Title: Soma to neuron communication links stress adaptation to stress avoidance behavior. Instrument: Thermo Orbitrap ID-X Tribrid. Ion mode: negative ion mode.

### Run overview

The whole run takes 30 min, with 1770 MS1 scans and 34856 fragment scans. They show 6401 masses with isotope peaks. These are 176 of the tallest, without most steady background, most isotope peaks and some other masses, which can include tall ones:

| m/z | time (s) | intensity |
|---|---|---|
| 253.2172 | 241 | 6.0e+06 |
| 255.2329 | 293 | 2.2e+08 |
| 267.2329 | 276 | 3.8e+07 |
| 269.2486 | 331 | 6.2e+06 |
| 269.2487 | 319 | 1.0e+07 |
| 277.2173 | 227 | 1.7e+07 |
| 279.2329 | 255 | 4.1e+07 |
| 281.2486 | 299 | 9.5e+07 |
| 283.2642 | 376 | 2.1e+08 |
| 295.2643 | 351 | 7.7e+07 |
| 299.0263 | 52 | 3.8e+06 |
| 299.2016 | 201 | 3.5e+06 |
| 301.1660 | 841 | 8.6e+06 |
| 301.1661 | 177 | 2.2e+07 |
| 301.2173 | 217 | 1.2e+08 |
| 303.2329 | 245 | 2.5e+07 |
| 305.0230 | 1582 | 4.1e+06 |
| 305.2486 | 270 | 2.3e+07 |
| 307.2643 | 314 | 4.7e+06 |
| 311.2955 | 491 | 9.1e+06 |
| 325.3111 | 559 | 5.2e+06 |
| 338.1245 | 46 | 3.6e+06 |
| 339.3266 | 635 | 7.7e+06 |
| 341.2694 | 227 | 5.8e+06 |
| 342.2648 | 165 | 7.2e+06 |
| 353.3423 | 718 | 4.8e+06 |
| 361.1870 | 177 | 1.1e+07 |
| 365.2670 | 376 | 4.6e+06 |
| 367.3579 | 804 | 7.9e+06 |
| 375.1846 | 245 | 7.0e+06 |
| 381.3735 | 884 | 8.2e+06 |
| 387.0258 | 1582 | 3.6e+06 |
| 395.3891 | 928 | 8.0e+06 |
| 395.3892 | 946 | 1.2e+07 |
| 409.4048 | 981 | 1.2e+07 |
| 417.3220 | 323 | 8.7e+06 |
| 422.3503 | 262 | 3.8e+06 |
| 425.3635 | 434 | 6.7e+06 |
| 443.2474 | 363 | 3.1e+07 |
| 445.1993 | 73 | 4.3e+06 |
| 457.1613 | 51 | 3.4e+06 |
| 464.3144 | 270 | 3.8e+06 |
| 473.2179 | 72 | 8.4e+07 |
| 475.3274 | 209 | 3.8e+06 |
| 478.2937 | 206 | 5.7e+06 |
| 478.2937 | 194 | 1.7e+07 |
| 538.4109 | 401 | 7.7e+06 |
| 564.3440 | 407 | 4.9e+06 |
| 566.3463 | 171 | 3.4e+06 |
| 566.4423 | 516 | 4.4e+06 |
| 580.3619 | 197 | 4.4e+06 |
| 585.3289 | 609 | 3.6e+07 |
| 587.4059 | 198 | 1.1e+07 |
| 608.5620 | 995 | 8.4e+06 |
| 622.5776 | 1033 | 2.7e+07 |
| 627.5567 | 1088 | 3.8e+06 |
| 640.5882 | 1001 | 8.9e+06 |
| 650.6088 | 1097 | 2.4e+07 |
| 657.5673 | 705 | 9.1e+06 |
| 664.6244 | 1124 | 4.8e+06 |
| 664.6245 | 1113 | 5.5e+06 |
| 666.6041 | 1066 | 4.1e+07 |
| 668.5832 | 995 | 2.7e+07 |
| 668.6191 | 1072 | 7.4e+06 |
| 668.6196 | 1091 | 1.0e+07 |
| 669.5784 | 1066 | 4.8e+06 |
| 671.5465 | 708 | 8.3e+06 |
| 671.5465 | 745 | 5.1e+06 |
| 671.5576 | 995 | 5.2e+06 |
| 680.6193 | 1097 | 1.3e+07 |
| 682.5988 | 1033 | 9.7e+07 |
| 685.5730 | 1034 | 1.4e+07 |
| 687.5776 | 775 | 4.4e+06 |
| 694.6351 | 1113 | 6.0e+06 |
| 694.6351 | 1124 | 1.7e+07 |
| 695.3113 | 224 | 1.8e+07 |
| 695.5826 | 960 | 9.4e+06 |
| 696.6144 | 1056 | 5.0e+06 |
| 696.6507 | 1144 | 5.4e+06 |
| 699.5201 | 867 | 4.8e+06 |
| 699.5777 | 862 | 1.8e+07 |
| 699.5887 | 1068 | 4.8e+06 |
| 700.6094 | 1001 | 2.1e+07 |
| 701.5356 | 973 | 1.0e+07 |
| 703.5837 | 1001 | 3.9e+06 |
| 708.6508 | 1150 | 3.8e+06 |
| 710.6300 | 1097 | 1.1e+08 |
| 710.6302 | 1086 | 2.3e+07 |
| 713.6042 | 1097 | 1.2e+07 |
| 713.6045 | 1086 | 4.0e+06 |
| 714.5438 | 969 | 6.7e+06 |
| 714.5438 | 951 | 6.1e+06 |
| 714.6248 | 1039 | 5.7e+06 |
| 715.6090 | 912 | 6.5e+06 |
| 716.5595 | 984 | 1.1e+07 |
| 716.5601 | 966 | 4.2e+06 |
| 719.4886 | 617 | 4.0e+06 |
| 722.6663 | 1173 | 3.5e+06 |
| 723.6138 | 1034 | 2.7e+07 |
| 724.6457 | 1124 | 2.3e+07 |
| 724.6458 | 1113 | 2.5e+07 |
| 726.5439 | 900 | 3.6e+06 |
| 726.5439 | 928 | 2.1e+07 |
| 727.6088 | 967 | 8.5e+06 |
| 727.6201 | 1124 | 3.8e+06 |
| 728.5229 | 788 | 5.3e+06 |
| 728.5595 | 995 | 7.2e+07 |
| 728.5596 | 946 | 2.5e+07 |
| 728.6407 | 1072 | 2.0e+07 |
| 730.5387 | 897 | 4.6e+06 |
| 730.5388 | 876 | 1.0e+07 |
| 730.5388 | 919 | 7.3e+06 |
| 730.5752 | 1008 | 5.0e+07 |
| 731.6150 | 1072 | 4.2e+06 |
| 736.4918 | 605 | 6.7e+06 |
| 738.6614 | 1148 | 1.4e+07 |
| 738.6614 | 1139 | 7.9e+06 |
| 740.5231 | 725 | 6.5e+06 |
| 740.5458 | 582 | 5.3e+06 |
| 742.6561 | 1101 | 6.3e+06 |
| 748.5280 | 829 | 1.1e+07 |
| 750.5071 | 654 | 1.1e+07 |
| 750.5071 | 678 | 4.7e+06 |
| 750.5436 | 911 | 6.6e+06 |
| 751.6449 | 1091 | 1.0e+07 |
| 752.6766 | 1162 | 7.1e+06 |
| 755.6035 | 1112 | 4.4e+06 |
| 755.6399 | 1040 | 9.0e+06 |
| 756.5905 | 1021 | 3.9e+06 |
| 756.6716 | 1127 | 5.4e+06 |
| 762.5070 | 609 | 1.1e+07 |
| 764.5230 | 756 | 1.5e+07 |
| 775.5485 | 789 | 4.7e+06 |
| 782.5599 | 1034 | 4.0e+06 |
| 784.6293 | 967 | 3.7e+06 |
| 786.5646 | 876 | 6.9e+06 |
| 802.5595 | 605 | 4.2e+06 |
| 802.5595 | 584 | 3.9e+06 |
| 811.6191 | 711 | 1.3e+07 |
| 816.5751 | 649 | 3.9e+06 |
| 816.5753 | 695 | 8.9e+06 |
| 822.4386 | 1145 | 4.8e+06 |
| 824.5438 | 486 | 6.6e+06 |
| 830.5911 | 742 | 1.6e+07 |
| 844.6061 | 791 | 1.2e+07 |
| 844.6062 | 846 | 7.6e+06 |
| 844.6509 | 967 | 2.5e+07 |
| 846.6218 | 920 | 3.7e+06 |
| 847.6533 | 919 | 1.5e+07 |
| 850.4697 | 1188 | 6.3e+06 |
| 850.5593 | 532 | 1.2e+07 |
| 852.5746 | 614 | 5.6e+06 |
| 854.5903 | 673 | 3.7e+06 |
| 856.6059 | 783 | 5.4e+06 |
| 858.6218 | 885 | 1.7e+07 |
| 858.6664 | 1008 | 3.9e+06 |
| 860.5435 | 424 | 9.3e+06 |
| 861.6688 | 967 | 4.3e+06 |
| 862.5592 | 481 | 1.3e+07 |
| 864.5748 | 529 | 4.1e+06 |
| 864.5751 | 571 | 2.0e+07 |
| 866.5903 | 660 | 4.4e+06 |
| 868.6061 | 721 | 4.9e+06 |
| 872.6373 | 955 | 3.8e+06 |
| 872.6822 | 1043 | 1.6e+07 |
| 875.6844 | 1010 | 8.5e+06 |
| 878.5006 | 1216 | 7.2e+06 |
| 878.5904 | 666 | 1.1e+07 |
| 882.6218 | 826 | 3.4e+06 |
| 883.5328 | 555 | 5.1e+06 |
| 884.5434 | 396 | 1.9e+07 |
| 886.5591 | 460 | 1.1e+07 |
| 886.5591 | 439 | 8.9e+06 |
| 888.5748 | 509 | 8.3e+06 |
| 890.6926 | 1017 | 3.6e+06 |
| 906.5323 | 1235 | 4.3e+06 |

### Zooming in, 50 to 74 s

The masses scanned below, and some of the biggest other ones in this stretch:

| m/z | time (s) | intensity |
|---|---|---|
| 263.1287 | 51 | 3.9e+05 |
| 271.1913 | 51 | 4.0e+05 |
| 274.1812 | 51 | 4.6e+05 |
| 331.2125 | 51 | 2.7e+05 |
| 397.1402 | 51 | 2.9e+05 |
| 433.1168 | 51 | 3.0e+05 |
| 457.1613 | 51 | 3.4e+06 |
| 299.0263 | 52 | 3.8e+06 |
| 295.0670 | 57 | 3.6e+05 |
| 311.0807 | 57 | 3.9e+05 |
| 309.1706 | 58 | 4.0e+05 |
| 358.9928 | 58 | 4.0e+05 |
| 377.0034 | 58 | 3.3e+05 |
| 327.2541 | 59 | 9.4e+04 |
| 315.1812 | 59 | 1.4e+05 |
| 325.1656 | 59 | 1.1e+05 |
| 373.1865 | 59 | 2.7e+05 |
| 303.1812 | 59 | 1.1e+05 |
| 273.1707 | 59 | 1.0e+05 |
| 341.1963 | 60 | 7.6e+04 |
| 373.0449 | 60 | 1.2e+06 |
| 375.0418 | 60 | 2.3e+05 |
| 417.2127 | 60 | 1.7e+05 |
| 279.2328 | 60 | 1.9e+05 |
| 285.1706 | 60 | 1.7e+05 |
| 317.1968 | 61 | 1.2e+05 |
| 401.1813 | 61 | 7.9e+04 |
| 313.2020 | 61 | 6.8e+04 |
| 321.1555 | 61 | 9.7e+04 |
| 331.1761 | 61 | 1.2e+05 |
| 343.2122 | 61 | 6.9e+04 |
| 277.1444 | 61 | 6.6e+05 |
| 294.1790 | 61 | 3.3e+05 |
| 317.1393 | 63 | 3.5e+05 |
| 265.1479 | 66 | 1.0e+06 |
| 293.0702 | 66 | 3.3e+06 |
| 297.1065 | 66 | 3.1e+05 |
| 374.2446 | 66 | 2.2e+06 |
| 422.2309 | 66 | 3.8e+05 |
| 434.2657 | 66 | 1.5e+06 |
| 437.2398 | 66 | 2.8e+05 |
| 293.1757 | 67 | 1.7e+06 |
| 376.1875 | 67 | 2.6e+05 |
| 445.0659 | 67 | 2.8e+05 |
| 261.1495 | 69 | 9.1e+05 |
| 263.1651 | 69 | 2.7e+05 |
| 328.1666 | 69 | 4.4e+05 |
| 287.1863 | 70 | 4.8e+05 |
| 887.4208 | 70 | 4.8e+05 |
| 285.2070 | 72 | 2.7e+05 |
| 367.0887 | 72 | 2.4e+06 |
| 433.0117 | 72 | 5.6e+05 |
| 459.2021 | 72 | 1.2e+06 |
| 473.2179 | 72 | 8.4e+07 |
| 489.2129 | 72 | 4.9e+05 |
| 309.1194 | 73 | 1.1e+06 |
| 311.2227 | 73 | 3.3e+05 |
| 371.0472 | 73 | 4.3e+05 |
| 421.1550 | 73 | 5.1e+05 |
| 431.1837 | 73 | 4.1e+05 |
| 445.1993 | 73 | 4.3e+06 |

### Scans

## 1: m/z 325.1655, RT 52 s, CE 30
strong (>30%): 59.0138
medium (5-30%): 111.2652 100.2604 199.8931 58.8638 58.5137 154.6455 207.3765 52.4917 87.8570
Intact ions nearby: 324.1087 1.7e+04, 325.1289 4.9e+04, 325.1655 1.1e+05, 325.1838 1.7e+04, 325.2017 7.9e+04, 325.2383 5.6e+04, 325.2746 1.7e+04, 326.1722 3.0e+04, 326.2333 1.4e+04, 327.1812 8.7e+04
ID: Best ion formula, uncertain: C17H25O6-. A better scan would help confirm this. Some main peaks are unassigned, so the spectrum may be mixed. The spectrum may be mixed.

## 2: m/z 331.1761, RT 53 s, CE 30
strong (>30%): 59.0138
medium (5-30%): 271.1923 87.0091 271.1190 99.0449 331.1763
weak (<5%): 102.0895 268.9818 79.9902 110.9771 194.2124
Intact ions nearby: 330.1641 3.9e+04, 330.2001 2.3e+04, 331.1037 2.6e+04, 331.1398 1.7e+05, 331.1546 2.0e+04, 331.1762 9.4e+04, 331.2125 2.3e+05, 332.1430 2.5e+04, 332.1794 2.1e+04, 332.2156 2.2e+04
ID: Ion formula C16H27O7-; adduct and structure open.
Peaks: 59.0138: C2H3O2-; 87.0091: C3H3O3-; 99.0449: C5H7O2-; 271.1190: C13H19O6- (loss of C3H8O); 331.1763: precursor

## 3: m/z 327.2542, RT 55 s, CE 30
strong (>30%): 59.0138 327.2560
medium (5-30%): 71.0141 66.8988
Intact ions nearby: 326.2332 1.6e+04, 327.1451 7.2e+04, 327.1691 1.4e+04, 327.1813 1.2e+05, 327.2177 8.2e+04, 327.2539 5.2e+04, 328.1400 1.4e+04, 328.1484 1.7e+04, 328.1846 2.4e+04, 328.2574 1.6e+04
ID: Ion formula C19H35O4-; adduct and structure open.
Peaks: 59.0138: C2H3O2-; 71.0141: C3H3O2-; 327.2560: precursor

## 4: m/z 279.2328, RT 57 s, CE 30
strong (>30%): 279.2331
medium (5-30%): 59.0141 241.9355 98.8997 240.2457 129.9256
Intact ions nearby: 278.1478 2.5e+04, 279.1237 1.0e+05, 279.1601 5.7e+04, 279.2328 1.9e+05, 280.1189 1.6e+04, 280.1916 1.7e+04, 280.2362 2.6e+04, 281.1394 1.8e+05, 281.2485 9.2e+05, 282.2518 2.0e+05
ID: Ion formula C18H31O2-; adduct and structure open. A better scan would help confirm this.

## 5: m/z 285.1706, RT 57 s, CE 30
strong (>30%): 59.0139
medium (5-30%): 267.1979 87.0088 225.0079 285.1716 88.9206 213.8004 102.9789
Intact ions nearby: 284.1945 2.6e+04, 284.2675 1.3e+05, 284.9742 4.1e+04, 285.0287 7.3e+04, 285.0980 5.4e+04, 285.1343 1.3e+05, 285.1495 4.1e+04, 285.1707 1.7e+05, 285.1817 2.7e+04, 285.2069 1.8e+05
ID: Likely formula C15H26O5 ([M-H]-, ion C15H25O5-). A better scan would help confirm this. The spectrum may be mixed.
Peaks: 59.0139: C2H3O2-; 87.0088: C3H3O3- (loss of C12H22O2); 285.1716: precursor

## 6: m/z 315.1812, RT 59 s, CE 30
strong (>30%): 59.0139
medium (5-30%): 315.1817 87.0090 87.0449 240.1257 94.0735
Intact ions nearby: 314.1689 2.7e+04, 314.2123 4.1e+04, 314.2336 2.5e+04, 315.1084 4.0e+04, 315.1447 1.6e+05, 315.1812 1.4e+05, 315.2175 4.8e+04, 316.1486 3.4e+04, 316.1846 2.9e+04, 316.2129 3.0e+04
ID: Ion formula C16H27O6-; adduct and structure open.
Peaks: 59.0139: C2H3O2-; 87.0090: C3H3O3-; 87.0449: C4H7O2-; 315.1817: precursor

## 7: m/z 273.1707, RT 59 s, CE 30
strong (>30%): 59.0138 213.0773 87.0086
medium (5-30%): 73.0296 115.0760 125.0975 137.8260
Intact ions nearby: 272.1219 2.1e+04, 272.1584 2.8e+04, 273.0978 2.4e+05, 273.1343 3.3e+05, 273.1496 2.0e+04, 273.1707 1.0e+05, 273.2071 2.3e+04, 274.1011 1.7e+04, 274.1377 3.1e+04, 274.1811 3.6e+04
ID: Likely formula C13H24O3 ([M+HCOO]-, ion C14H25O5-). The spectrum may be mixed.
Peaks: 59.0138: C2H3O2-; 73.0296: C3H5O2-; 87.0086: C3H3O3- (loss of C11H22O2); 115.0760: C6H11O2- (loss of C8H14O3); 125.0975: C8H13O- (loss of C6H12O4)

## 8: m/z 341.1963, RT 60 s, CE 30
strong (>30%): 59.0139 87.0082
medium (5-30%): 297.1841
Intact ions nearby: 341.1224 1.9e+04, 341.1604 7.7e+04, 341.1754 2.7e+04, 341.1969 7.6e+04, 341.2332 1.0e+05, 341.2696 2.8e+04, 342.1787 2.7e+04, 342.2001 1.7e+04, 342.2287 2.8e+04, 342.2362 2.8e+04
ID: Best ion formula, uncertain: C18H29O6-. The spectrum may be mixed.
Peaks: 59.0139: C2H3O2-; 87.0082: C3H3O3-

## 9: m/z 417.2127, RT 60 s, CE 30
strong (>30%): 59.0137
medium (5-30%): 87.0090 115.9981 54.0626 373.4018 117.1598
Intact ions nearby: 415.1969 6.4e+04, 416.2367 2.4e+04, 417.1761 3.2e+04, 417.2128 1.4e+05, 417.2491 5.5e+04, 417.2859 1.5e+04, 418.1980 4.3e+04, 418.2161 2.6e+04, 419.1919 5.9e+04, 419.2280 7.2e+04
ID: Best ion formula, uncertain: C20H33O9-.
Peaks: 59.0137: C2H3O2-; 87.0090: C3H3O3-

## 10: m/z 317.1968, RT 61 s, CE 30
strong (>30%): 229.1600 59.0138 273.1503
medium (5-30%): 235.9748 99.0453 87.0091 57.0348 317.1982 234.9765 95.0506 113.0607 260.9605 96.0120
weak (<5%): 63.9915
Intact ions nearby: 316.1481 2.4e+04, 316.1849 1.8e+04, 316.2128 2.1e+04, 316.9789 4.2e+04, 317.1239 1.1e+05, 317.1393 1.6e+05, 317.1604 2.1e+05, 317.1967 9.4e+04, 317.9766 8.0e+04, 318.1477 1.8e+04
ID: Best ion formula, uncertain: C16H29O6-. The spectrum may be mixed.

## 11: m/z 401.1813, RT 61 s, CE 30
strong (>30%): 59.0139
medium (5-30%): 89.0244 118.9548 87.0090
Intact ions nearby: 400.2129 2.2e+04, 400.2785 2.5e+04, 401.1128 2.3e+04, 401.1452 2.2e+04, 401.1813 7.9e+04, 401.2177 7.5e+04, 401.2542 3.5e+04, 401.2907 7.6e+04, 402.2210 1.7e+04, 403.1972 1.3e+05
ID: Ion formula C19H29O9-; adduct and structure open.
Peaks: 59.0139: C2H3O2-; 87.0090: C3H3O3-; 89.0244: C3H5O3-

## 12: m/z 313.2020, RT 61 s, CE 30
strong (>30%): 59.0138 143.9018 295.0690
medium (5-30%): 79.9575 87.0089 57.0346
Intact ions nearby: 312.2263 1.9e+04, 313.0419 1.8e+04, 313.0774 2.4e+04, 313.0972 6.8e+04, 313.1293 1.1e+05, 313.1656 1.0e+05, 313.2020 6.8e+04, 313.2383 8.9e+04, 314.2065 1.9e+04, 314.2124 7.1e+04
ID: Best ion formula, uncertain: C17H29O5-. A better scan would help confirm this. The spectrum may be mixed.
Peaks: 57.0346: C3H5O-; 59.0138: C2H3O2-; 87.0089: C3H3O3-

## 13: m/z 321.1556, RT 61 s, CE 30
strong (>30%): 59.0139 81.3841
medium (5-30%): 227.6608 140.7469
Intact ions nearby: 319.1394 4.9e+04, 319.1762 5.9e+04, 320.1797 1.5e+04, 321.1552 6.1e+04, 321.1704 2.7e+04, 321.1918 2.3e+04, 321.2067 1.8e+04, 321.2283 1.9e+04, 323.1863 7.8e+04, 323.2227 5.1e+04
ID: Ion formula C14H25O8-; adduct and structure open. A better scan would help confirm this. The spectrum may be mixed.
Peaks: 59.0139: C2H3O2-

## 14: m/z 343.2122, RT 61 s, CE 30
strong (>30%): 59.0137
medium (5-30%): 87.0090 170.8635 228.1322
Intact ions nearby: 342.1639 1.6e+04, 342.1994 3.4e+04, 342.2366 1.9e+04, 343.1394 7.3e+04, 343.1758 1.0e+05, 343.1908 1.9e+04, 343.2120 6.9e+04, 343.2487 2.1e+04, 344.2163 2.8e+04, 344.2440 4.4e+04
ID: Ion formula C18H31O6-; adduct and structure open.
Peaks: 59.0137: C2H3O2-; 87.0090: C3H3O3-

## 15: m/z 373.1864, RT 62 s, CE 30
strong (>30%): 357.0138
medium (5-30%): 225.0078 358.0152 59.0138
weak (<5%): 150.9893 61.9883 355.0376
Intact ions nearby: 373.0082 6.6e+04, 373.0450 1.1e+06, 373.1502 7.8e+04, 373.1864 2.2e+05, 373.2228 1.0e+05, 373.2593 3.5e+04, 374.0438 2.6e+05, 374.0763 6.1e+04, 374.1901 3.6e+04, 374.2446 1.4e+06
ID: Best ion formula, uncertain: C18H29O8-. Another ion of the same compound would help confirm this. Some main peaks are unassigned, so the spectrum may be mixed. The spectrum may be mixed.

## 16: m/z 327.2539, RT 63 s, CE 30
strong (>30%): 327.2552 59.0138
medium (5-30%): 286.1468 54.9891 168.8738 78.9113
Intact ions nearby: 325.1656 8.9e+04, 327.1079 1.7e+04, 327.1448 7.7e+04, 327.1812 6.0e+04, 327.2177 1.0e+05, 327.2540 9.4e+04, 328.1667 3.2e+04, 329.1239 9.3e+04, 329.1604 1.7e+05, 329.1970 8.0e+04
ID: Ion formula C19H35O4-; adduct and structure open. The spectrum may be mixed.

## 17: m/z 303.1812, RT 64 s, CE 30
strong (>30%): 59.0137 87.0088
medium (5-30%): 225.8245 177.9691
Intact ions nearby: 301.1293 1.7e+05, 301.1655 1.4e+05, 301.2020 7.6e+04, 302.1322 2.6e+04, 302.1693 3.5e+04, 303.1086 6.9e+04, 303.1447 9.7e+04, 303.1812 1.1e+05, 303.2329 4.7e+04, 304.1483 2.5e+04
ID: Ion formula C15H27O6-; adduct and structure open.
Peaks: 59.0137: C2H3O2-; 87.0088: C3H3O3-

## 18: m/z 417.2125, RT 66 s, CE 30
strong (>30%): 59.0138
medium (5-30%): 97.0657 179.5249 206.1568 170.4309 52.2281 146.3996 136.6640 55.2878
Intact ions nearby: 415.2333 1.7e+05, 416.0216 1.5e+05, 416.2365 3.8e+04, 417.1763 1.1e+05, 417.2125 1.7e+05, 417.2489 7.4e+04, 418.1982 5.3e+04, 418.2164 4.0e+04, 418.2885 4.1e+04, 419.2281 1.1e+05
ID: Best ion formula, uncertain: C20H33O9-. The spectrum may be mixed.
Peaks: 59.0138: C2H3O2-; 97.0657: C6H9O-

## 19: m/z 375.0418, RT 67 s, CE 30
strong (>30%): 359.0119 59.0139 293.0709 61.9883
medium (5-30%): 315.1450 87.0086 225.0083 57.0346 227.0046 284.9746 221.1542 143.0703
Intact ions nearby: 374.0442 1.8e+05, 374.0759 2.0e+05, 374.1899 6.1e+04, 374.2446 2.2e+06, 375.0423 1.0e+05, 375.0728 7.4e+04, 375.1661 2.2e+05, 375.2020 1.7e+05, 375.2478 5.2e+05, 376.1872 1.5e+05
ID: Formula: undetermined. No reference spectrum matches. The spectrum may be mixed.

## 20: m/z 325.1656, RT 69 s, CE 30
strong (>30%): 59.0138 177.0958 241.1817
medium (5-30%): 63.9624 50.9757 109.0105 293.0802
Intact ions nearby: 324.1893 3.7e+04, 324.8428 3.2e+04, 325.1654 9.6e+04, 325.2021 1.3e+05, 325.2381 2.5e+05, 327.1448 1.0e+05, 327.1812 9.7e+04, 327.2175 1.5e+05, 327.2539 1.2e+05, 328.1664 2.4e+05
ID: Best ion formula, uncertain: C17H25O6-. The spectrum may be mixed.
Peaks: 59.0138: C2H3O2-; 241.1817: C14H25O3- (loss of C3O3)

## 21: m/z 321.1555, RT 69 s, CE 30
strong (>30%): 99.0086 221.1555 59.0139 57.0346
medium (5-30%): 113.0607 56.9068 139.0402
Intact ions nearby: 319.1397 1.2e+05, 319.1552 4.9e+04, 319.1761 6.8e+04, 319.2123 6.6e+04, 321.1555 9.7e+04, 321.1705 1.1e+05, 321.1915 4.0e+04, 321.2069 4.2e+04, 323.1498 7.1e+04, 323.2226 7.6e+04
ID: Ion formula C14H25O8-; adduct and structure open. A better scan would help confirm this. The spectrum may be mixed.
Peaks: 57.0346: C3H5O-; 59.0139: C2H3O2-; 99.0086: C4H3O3-; 113.0607: C6H9O2-; 139.0402: C7H7O3-

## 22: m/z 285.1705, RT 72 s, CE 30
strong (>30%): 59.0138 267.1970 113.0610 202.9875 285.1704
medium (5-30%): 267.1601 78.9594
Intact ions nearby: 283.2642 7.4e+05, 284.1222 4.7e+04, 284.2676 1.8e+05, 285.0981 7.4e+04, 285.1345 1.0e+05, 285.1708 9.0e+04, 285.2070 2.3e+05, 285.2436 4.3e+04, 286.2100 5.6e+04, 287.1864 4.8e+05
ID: Best ion formula, uncertain: C15H25O5-. The spectrum may be mixed.
Peaks: 59.0138: C2H3O2-; 113.0610: C6H9O2- (loss of C9H16O3); 267.1601: C15H23O4- (loss of H2O); 285.1704: precursor

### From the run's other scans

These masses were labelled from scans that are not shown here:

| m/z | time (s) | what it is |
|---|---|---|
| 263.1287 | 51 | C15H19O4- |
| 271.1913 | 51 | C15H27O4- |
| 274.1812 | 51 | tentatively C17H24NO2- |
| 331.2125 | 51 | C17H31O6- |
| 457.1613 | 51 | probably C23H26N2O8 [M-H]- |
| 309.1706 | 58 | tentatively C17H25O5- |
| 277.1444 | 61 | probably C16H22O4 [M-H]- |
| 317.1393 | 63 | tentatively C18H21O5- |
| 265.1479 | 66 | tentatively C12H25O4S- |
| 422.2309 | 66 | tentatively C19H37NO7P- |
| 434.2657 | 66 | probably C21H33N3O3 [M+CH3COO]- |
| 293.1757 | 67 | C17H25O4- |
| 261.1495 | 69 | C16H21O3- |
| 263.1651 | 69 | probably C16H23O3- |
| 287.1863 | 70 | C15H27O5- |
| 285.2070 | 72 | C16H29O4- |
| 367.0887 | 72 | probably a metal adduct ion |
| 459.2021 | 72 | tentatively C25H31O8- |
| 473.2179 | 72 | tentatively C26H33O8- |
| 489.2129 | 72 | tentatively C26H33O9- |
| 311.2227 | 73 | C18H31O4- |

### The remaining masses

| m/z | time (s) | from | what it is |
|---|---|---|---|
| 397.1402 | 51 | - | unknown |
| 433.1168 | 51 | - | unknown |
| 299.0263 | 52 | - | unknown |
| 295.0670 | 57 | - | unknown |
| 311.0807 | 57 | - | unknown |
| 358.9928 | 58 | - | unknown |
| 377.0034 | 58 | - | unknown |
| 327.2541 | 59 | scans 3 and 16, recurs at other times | C19H35O4- (perhaps background, or a peak's tail) |
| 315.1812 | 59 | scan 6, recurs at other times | C16H27O6- (perhaps background, or a peak's tail) |
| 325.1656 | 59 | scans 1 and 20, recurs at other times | tentatively C17H25O6- (the spectrum may be mixed) (perhaps background, or a peak's tail) |
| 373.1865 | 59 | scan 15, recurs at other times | tentatively C18H29O8- (the spectrum may be mixed) (perhaps background, or a peak's tail) |
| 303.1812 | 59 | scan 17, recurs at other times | C15H27O6- (perhaps background, or a peak's tail) |
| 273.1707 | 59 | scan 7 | probably C13H24O3 [M+HCOO]- (the spectrum may be mixed) |
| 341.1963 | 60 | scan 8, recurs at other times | tentatively C18H29O6- (the spectrum may be mixed) (perhaps background, or a peak's tail) |
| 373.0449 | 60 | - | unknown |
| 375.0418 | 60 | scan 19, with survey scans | probably an isotope peak of 373.0449 |
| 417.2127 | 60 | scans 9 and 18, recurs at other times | tentatively C20H33O9- (perhaps background, or a peak's tail) |
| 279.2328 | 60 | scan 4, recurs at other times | probably C18H31O2- (perhaps background, or a peak's tail) |
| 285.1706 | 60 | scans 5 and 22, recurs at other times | probably C15H26O5 [M-H]- (the spectrum may be mixed) (perhaps background, or a peak's tail) |
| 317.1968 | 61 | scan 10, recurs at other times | tentatively C16H29O6- (the spectrum may be mixed) (perhaps background, or a peak's tail) |
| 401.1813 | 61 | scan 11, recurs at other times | C19H29O9- (perhaps background, or a peak's tail) |
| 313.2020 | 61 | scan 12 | tentatively C17H29O5- (the spectrum may be mixed) |
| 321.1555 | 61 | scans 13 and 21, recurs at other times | probably C14H25O8- (the spectrum may be mixed) (perhaps background, or a peak's tail) |
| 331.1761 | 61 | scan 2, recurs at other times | C16H27O7- (perhaps background, or a peak's tail) |
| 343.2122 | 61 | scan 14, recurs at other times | C18H31O6- (perhaps background, or a peak's tail) |
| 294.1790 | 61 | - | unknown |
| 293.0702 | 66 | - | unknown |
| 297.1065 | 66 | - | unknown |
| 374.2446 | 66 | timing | probably [M-H]- of the molecule that gives 434.2657 (C21H33N3O3) |
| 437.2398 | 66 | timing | probably [M+NO3]- of the molecule that gives 434.2657 (C21H33N3O3) |
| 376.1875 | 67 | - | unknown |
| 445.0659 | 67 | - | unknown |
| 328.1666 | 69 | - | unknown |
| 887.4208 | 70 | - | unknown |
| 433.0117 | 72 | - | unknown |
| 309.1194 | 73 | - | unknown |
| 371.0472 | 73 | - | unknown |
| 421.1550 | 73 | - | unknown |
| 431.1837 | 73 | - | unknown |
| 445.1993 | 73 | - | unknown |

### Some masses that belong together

- At 66 s, 3 masses probably come from one molecule, C21H33N3O3: 434.2657 [M+CH3COO]-, 374.2446 [M-H]- and 437.2398 [M+NO3]-.